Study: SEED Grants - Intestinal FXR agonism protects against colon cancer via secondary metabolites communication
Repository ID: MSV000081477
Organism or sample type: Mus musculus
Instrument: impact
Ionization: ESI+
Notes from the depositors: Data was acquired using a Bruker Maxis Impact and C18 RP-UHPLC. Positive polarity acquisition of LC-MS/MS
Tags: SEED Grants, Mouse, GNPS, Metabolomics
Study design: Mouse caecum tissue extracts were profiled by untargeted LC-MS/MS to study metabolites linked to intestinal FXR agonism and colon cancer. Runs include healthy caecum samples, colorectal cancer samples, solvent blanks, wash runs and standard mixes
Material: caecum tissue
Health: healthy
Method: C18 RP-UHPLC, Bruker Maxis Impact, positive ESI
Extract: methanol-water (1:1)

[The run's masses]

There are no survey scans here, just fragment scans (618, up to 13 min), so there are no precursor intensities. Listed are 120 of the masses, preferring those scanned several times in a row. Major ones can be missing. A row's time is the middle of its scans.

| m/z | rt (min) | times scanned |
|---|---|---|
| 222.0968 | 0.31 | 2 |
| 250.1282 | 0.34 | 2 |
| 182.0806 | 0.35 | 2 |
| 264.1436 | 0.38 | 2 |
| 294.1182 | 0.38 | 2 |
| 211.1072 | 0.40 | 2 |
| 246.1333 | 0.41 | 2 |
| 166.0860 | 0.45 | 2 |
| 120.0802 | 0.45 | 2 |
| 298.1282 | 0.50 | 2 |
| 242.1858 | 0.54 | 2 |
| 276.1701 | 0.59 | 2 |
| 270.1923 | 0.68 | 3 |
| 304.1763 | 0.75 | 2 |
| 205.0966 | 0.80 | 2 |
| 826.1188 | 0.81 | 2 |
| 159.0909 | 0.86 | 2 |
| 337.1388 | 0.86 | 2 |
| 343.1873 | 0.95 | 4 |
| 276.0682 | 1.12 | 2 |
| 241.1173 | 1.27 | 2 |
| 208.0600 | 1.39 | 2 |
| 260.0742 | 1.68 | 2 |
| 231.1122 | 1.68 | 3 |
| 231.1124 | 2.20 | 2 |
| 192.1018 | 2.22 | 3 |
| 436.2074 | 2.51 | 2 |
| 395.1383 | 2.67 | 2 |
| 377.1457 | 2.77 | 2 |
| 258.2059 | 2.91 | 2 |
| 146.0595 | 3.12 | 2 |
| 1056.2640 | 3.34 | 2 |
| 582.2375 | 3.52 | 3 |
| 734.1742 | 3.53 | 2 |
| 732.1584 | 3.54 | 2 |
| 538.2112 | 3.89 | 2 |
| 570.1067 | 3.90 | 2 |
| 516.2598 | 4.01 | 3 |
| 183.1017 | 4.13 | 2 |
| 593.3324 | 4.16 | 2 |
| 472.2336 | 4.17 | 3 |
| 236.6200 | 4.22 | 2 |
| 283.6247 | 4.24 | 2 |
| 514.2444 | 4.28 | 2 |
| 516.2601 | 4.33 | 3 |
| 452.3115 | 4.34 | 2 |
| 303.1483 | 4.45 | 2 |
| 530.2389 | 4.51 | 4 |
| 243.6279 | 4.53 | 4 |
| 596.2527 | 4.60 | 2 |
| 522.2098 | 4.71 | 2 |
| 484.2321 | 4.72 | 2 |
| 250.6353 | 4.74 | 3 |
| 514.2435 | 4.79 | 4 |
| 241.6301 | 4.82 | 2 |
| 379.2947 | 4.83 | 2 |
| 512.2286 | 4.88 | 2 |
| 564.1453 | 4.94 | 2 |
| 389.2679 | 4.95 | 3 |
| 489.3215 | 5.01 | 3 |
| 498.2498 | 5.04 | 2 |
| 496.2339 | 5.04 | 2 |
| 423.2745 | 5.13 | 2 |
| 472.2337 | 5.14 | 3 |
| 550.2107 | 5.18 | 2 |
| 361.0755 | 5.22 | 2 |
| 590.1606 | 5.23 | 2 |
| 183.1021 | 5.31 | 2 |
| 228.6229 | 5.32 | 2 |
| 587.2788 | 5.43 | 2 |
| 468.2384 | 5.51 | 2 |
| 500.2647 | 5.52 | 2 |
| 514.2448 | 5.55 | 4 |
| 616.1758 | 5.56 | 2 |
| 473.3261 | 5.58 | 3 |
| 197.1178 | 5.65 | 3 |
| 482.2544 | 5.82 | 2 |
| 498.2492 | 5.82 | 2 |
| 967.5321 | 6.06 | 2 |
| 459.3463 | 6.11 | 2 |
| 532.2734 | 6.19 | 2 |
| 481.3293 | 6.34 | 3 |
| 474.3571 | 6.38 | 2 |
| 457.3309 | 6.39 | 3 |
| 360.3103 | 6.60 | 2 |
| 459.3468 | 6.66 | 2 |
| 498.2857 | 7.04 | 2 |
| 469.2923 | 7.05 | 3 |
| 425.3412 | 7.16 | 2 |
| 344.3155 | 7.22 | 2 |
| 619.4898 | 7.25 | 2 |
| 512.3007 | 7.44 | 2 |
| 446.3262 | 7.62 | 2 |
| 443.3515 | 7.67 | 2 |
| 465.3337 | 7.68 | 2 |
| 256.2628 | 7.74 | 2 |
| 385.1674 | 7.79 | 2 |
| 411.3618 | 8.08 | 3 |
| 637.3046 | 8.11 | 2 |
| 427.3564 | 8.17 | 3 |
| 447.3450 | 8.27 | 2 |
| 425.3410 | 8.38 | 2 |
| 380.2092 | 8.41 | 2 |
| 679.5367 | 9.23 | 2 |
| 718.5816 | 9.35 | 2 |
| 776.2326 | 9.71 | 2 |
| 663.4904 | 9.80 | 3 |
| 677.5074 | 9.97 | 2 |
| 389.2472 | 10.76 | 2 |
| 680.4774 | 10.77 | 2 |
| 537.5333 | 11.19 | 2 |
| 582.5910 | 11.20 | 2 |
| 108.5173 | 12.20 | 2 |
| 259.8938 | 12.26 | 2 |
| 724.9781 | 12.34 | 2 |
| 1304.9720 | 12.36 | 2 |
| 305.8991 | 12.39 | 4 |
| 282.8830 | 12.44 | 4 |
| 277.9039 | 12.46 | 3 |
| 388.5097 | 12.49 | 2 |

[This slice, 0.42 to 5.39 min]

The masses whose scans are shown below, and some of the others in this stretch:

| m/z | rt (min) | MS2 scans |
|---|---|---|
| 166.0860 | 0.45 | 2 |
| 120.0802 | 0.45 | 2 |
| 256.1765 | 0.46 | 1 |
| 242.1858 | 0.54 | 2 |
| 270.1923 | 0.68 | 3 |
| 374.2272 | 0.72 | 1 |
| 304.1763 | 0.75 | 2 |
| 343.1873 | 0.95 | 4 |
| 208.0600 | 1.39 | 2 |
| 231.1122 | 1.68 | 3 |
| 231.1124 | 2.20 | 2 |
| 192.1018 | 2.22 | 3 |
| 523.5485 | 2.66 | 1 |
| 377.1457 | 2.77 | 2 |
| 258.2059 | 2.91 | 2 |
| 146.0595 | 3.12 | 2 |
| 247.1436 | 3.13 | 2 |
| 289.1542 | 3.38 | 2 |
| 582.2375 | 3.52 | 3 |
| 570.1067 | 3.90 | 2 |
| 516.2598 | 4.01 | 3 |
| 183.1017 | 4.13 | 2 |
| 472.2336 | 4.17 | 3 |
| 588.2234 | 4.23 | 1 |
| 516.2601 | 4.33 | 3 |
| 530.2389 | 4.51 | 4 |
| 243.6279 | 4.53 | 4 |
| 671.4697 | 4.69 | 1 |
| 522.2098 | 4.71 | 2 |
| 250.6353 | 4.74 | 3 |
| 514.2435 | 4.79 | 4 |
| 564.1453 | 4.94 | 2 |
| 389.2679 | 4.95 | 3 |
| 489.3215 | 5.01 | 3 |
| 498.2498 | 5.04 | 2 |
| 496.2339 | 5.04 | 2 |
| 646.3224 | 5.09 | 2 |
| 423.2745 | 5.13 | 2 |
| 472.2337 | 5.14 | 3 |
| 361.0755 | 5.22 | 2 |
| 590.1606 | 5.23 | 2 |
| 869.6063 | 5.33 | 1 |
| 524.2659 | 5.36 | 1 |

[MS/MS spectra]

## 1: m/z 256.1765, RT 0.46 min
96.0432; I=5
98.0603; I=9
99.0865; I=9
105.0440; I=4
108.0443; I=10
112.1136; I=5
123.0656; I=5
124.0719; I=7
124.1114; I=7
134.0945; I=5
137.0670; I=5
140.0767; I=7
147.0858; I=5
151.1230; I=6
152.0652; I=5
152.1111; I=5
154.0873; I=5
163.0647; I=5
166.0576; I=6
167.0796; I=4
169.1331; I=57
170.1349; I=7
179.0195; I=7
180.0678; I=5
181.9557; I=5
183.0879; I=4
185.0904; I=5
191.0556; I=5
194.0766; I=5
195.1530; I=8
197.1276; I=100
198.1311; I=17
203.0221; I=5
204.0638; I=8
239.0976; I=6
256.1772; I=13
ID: C11H22N5O2+; most likely C11H21N5O2 as [M+H]+. No structure assigned. Estimated probability 0.74.
Fragment ions:
96.0432 C5H6NO+
98.0603 C5H8NO+
105.0440 C6H5N2+
108.0443 C6H6NO+
123.0656 C5H7N4+
124.1114 C8H14N+
151.1230 C9H15N2+
169.1331 C9H17N2O+ loss of C2H5N3O
183.0879 C7H11N4O2+ loss of C4H11N
197.1276 C10H17N2O2+ loss of CH5N3
256.1772 C11H22N5O2+ (precursor)
Chance of each structure for C11H21N5O2 [M+H]+:
CC(C)C1NC(=O)C(CCCNC(=N)N)NC1=O (in silico) 0.11
CC1CC(C(N)=O)NC(=O)C1CCCN=C(N)N 0.05
CC(=O)C1CN(C)C(CCCN=C(N)N)C(=O)N1 0.03
not listed 0.81

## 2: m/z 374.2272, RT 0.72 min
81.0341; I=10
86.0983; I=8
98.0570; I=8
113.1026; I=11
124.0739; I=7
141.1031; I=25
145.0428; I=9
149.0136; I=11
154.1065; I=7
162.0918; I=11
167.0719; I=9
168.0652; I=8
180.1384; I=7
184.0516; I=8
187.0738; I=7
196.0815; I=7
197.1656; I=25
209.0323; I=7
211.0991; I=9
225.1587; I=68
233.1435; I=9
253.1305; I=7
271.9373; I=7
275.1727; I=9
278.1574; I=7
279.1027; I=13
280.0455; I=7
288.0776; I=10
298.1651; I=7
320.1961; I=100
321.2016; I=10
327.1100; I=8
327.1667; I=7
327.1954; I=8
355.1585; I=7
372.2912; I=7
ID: Neutral losses: 3 H2O to 320.1961. By mass alone: 168.0652 C8H10NO3+, 81.0341 C5H5O+. No confident formula. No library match.

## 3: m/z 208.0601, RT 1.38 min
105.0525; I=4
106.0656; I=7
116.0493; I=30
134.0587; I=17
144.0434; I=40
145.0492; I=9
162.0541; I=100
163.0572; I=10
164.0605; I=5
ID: C10H10NO4+; most likely C10H9NO4 as [M+H]+. No structure assigned. Estimated probability 0.97. Likely class: Indoles and derivatives.
Fragment ions:
106.0656 C7H8N+
116.0493 C8H6N+ loss of C2H4O4
134.0587 C8H8NO+ loss of C2H2O3
144.0434 C9H6NO+ loss of CH2O2 + H2O
162.0541 C9H8NO2+ loss of CH2O2
Chance of each structure for C10H9NO4 [M+H]+:
2-(7-hydroxy-2-oxo-1,3-dihydroindol-3-yl)acetic acid, O=C(O)CC1C(=O)Nc2c(O)cccc21 0.14
2-(6-hydroxy-2-oxo-1,3-dihydroindol-3-yl)acetic acid, O=C(O)CC1C(=O)Nc2cc(O)ccc21 0.05
2-(5-hydroxy-2-oxo-1,3-dihydroindol-3-yl)acetic acid, O=C(O)CC1C(=O)Nc2ccc(O)cc21 (in silico) 0.03
not listed 0.78

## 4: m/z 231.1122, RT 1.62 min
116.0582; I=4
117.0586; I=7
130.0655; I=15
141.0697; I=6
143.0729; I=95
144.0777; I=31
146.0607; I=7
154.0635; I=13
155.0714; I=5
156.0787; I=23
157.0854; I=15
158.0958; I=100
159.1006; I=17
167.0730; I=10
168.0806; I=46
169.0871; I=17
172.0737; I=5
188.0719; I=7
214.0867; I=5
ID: Tetrahydroharman-3-carboxylic acid, CC1NC(C(=O)O)Cc2c1[nH]c1ccccc21 or a close isomer (C13H14N2O2, [M+H]+). Estimated probability 0.94. Likely class: Harmala alkaloids.
Fragment ions:
130.0655 C9H8N+
141.0697 C11H9+ loss of C2H6N2O2
143.0729 C10H9N+•
158.0958 C11H12N+ loss of C2H3NO2
167.0730 C12H9N+•
168.0806 C12H10N+ loss of CH5NO2
169.0871 C12H11N+•
Chance of each structure for C13H14N2O2 [M+H]+:
Tetrahydroharman-3-carboxylic acid, CC1NC(C(=O)O)Cc2c1[nH]c1ccccc21 0.47
CC1c2c([nH]c3ccccc23)CNC1C(=O)O 0.04
not listed 0.49

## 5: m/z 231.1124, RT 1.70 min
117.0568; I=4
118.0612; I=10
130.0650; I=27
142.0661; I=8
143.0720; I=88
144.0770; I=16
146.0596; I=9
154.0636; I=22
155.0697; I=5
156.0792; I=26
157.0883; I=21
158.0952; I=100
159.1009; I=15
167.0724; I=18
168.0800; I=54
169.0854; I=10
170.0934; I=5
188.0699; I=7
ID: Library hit: Tetrahydroharman-3-carboxylic acid; C13H14N2O2; [M+H]+; C1c2c([nH]c3ccccc23)C(C)NC1C(=O)O.
Fragment ions:
130.0650 C9H8N+ indolylmethyl (quinolinium)
143.0720 C10H9N+•
146.0596 C9H8NO+ loss of C4H7NO
154.0636 C11H8N+ loss of C2H7NO2
156.0792 C11H10N+ loss of C2H5NO2
157.0883 C11H11N+•
158.0952 C11H12N+ loss of C2H3NO2
167.0724 C12H9N+•
168.0800 C12H10N+ loss of CH5NO2

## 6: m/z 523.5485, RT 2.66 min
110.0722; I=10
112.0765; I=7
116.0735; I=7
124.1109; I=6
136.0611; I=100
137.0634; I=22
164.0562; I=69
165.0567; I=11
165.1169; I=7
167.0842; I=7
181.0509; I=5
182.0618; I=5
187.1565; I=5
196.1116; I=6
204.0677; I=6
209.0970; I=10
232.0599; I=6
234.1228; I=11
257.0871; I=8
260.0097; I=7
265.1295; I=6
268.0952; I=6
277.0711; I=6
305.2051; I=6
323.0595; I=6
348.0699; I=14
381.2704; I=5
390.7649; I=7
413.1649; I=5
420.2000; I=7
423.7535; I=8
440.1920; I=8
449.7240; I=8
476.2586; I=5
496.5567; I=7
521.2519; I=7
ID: By mass alone: 124.1109 C8H14N+. No confident formula. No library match.

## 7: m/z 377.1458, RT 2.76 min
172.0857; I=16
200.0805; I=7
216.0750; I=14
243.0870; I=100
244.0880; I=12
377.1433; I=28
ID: [M+H]+ of C17H20N4O6. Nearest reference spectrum Riboflavin, Cc1cc2nc3c(=O)[nH]c(=O)nc-3n(CC(O)C(O)C(O)CO)c2cc1C; the fit is partial, so an isomer is as likely.
Fragment ions:
172.0857 C10H10N3+
200.0805 C11H10N3O+
216.0750 C11H10N3O2+
243.0870 C12H11N4O2+
377.1433 C17H21N4O6+ (precursor)

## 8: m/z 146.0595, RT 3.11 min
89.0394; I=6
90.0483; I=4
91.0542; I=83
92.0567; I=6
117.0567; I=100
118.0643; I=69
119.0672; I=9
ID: Composition C9H8NO+; not identified further. Estimated probability 1.00.
Fragment ions:
91.0542 C7H7+ loss of C2HNO
117.0567 C8H7N+•
118.0643 C8H8N+ loss of CO

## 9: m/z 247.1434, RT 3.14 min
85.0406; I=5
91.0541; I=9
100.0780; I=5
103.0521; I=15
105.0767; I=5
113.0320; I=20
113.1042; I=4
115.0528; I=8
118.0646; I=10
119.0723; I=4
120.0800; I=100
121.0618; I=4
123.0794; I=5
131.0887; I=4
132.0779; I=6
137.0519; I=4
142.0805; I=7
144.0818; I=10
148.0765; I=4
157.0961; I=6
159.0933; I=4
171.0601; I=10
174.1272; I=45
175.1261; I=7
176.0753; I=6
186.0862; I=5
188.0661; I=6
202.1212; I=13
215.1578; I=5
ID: Composition C14H19N2O2+; not identified further. Estimated probability 0.96.
Fragment ions:
91.0541 C7H7+
118.0646 C8H8N+
120.0800 C8H10N+
123.0794 C8H11O+
157.0961 C7H13N2O2+ loss of C7H6
174.1272 C12H16N+ loss of C2H3NO2
202.1212 C13H16NO+ loss of CH3NO

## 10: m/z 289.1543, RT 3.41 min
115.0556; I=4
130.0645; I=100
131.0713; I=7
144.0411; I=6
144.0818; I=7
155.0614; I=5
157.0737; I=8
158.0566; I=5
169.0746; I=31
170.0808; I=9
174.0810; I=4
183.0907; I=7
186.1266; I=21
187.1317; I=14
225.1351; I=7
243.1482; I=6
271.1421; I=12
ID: C16H21N2O3+; most likely C16H20N2O3 as [M+H]+. No structure assigned. Estimated probability 0.94. Likely class: Carboxylic acids and derivatives.
Fragment ions:
130.0645 C9H8N+
169.0746 C11H9N2+
183.0907 C12H11N2+
186.1266 C13H16N+
243.1482 C15H19N2O+ loss of CH2O2
271.1421 C16H19N2O2+ loss of H2O

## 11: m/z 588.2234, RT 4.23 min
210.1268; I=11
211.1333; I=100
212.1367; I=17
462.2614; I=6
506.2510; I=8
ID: Tentative formulas, best first: C28H39NNaO9S+, score 0.19. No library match.

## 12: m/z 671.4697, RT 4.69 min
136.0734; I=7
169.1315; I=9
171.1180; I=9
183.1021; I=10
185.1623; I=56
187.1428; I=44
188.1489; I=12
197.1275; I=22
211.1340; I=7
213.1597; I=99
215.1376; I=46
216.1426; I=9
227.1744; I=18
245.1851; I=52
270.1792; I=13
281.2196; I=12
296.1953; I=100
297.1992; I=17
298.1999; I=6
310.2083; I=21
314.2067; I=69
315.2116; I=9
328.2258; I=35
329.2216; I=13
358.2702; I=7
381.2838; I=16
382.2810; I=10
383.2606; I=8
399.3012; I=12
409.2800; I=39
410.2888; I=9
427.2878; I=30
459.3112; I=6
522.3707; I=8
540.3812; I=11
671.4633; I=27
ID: Ion formula probably C33H63N6O8+. Estimated probability 0.57.
Fragment ions:
187.1428 C9H19N2O2+
197.1275 C10H17N2O2+
213.1597 C11H21N2O2+
215.1376 C10H19N2O3+
227.1744 C12H23N2O2+
245.1851 C12H25N2O3+
270.1792 C13H24N3O3+
281.2196 C14H27N5O+•
296.1953 C15H26N3O3+
310.2083 C11H28N5O5+
314.2067 C15H28N3O4+
328.2258 C21H30NO2+
329.2216 C20H29N2O2+
382.2810 C19H36N5O3+
410.2888 C23H40NO5+
459.3112 C17H43N6O8+
522.3707 C25H52N3O8+
671.4633 C33H63N6O8+ (precursor)

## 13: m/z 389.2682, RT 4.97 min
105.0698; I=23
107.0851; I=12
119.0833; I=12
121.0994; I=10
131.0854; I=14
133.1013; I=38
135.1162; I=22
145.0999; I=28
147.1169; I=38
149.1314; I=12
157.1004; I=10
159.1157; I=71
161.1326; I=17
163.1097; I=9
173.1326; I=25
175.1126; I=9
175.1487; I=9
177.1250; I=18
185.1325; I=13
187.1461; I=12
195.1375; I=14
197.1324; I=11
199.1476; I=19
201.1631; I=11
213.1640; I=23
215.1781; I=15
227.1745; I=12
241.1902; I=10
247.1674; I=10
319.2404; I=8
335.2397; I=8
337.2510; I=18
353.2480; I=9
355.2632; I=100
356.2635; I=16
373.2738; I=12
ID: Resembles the [M+H-H2O]+ spectrum of 3a,4b,7a-trihydroxy-5b-cholanoic acid (CC(CCC(=O)O)C1CCC2C3C(O)CC4C(O)C(O)CCC4(C)C3CCC12C, m/z 391.2843); the precursor differs by -H2. Ion formula C24H37O4+. The link is tentative.
Fragment ions:
105.0698 C8H9+
107.0851 C8H11+
131.0854 C10H11+
133.1013 C10H13+
135.1162 C10H15+
145.0999 C11H13+
147.1169 C11H15+
149.1314 C11H17+
157.1004 C12H13+
159.1157 C12H15+
161.1326 C12H17+
173.1326 C13H17+
185.1325 C14H17+
195.1375 C12H19O2+
197.1324 C15H17+
199.1476 C15H19+
201.1631 C15H21+
213.1640 C16H21+
215.1781 C16H23+
247.1674 C16H23O2+
353.2480 C24H33O2+ loss of 2 H2O

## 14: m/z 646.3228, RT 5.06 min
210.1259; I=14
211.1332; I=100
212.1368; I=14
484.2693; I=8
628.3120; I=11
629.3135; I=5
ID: Best formula C34H38F3N9O as [M+H]+; not identified further.
Fragment ions:
628.3120 C34H37F3N9+ loss of H2O

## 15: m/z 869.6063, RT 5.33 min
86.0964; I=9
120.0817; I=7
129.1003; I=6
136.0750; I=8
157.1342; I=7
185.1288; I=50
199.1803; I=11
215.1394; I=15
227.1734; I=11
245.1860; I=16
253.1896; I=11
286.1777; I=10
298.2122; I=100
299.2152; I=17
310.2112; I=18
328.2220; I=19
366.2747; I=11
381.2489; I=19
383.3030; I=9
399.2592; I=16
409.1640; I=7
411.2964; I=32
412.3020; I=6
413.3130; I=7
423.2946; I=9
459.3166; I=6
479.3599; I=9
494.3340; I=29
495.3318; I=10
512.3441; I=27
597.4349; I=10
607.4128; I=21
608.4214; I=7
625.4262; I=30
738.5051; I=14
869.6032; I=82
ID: C43H81N8O10+; most likely C43H80N8O10 as [M+H]+. No structure assigned. Estimated probability 0.86.
Fragment ions:
86.0964 C5H12N+
136.0750 C8H10NO+
185.1288 C9H17N2O2+
199.1803 C11H23N2O+
245.1860 C12H25N2O3+
253.1896 C14H25N2O2+
298.2122 C15H28N3O3+
310.2112 C16H28N3O3+
366.2747 C20H36N3O3+
383.3030 C25H39N2O+
479.3599 C26H47N4O4+
494.3340 C25H44N5O5+
495.3318 C28H47O7+
512.3441 C25H46N5O6+
597.4349 C34H61O8+
738.5051 C41H66N6O6+•
869.6032 C43H81N8O10+ (precursor)

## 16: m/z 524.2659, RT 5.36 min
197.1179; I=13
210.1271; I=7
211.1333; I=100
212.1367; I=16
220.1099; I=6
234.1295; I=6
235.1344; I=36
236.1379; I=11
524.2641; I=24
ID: Ion formula probably C30H38NO7+. A better scan would help confirm this.

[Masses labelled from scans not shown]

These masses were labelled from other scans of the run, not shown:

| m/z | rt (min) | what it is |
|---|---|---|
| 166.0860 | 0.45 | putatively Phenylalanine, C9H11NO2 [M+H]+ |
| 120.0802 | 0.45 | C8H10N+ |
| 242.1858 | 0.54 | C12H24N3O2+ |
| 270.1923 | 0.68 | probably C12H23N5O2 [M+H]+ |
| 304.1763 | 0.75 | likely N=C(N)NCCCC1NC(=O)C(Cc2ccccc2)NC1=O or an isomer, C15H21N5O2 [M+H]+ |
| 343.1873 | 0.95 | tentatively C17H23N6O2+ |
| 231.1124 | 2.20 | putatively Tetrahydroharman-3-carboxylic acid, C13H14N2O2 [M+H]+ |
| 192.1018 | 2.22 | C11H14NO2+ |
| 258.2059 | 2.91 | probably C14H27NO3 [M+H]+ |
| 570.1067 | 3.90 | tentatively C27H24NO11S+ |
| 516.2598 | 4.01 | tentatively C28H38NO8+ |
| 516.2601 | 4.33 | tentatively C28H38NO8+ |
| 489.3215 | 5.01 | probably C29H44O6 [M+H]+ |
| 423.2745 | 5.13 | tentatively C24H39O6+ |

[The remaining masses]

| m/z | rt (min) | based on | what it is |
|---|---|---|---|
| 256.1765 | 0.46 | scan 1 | probably C11H21N5O2 [M+H]+ |
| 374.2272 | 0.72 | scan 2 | unknown |
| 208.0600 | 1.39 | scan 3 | probably C10H9NO4 [M+H]+ |
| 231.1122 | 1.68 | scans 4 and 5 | Tetrahydroharman-3-carboxylic acid or an isomer, C13H14N2O2 [M+H]+ |
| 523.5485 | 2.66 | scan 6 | unknown |
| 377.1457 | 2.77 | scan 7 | tentatively Riboflavin or an isomer, C17H20N4O6 [M+H]+ |
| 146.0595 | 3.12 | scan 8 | C9H8NO+ |
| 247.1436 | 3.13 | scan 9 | C14H19N2O2+ |
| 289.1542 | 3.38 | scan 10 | probably C16H20N2O3 [M+H]+ |
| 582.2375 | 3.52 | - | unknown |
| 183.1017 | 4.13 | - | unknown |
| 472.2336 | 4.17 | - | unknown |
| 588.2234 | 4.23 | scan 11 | unknown |
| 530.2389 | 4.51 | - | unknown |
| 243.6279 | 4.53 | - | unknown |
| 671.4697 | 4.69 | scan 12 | tentatively C33H63N6O8+ |
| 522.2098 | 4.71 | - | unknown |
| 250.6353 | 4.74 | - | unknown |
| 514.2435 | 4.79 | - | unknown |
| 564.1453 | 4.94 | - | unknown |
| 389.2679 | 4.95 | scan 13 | C24H37O4+ |
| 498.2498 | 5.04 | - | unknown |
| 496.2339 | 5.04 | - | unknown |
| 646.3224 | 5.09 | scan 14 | probably C34H38F3N9O [M+H]+ |
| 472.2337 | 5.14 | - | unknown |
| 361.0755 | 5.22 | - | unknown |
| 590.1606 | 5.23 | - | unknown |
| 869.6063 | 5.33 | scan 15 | probably C43H80N8O10 [M+H]+ |
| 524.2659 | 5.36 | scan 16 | tentatively C30H38NO7+ |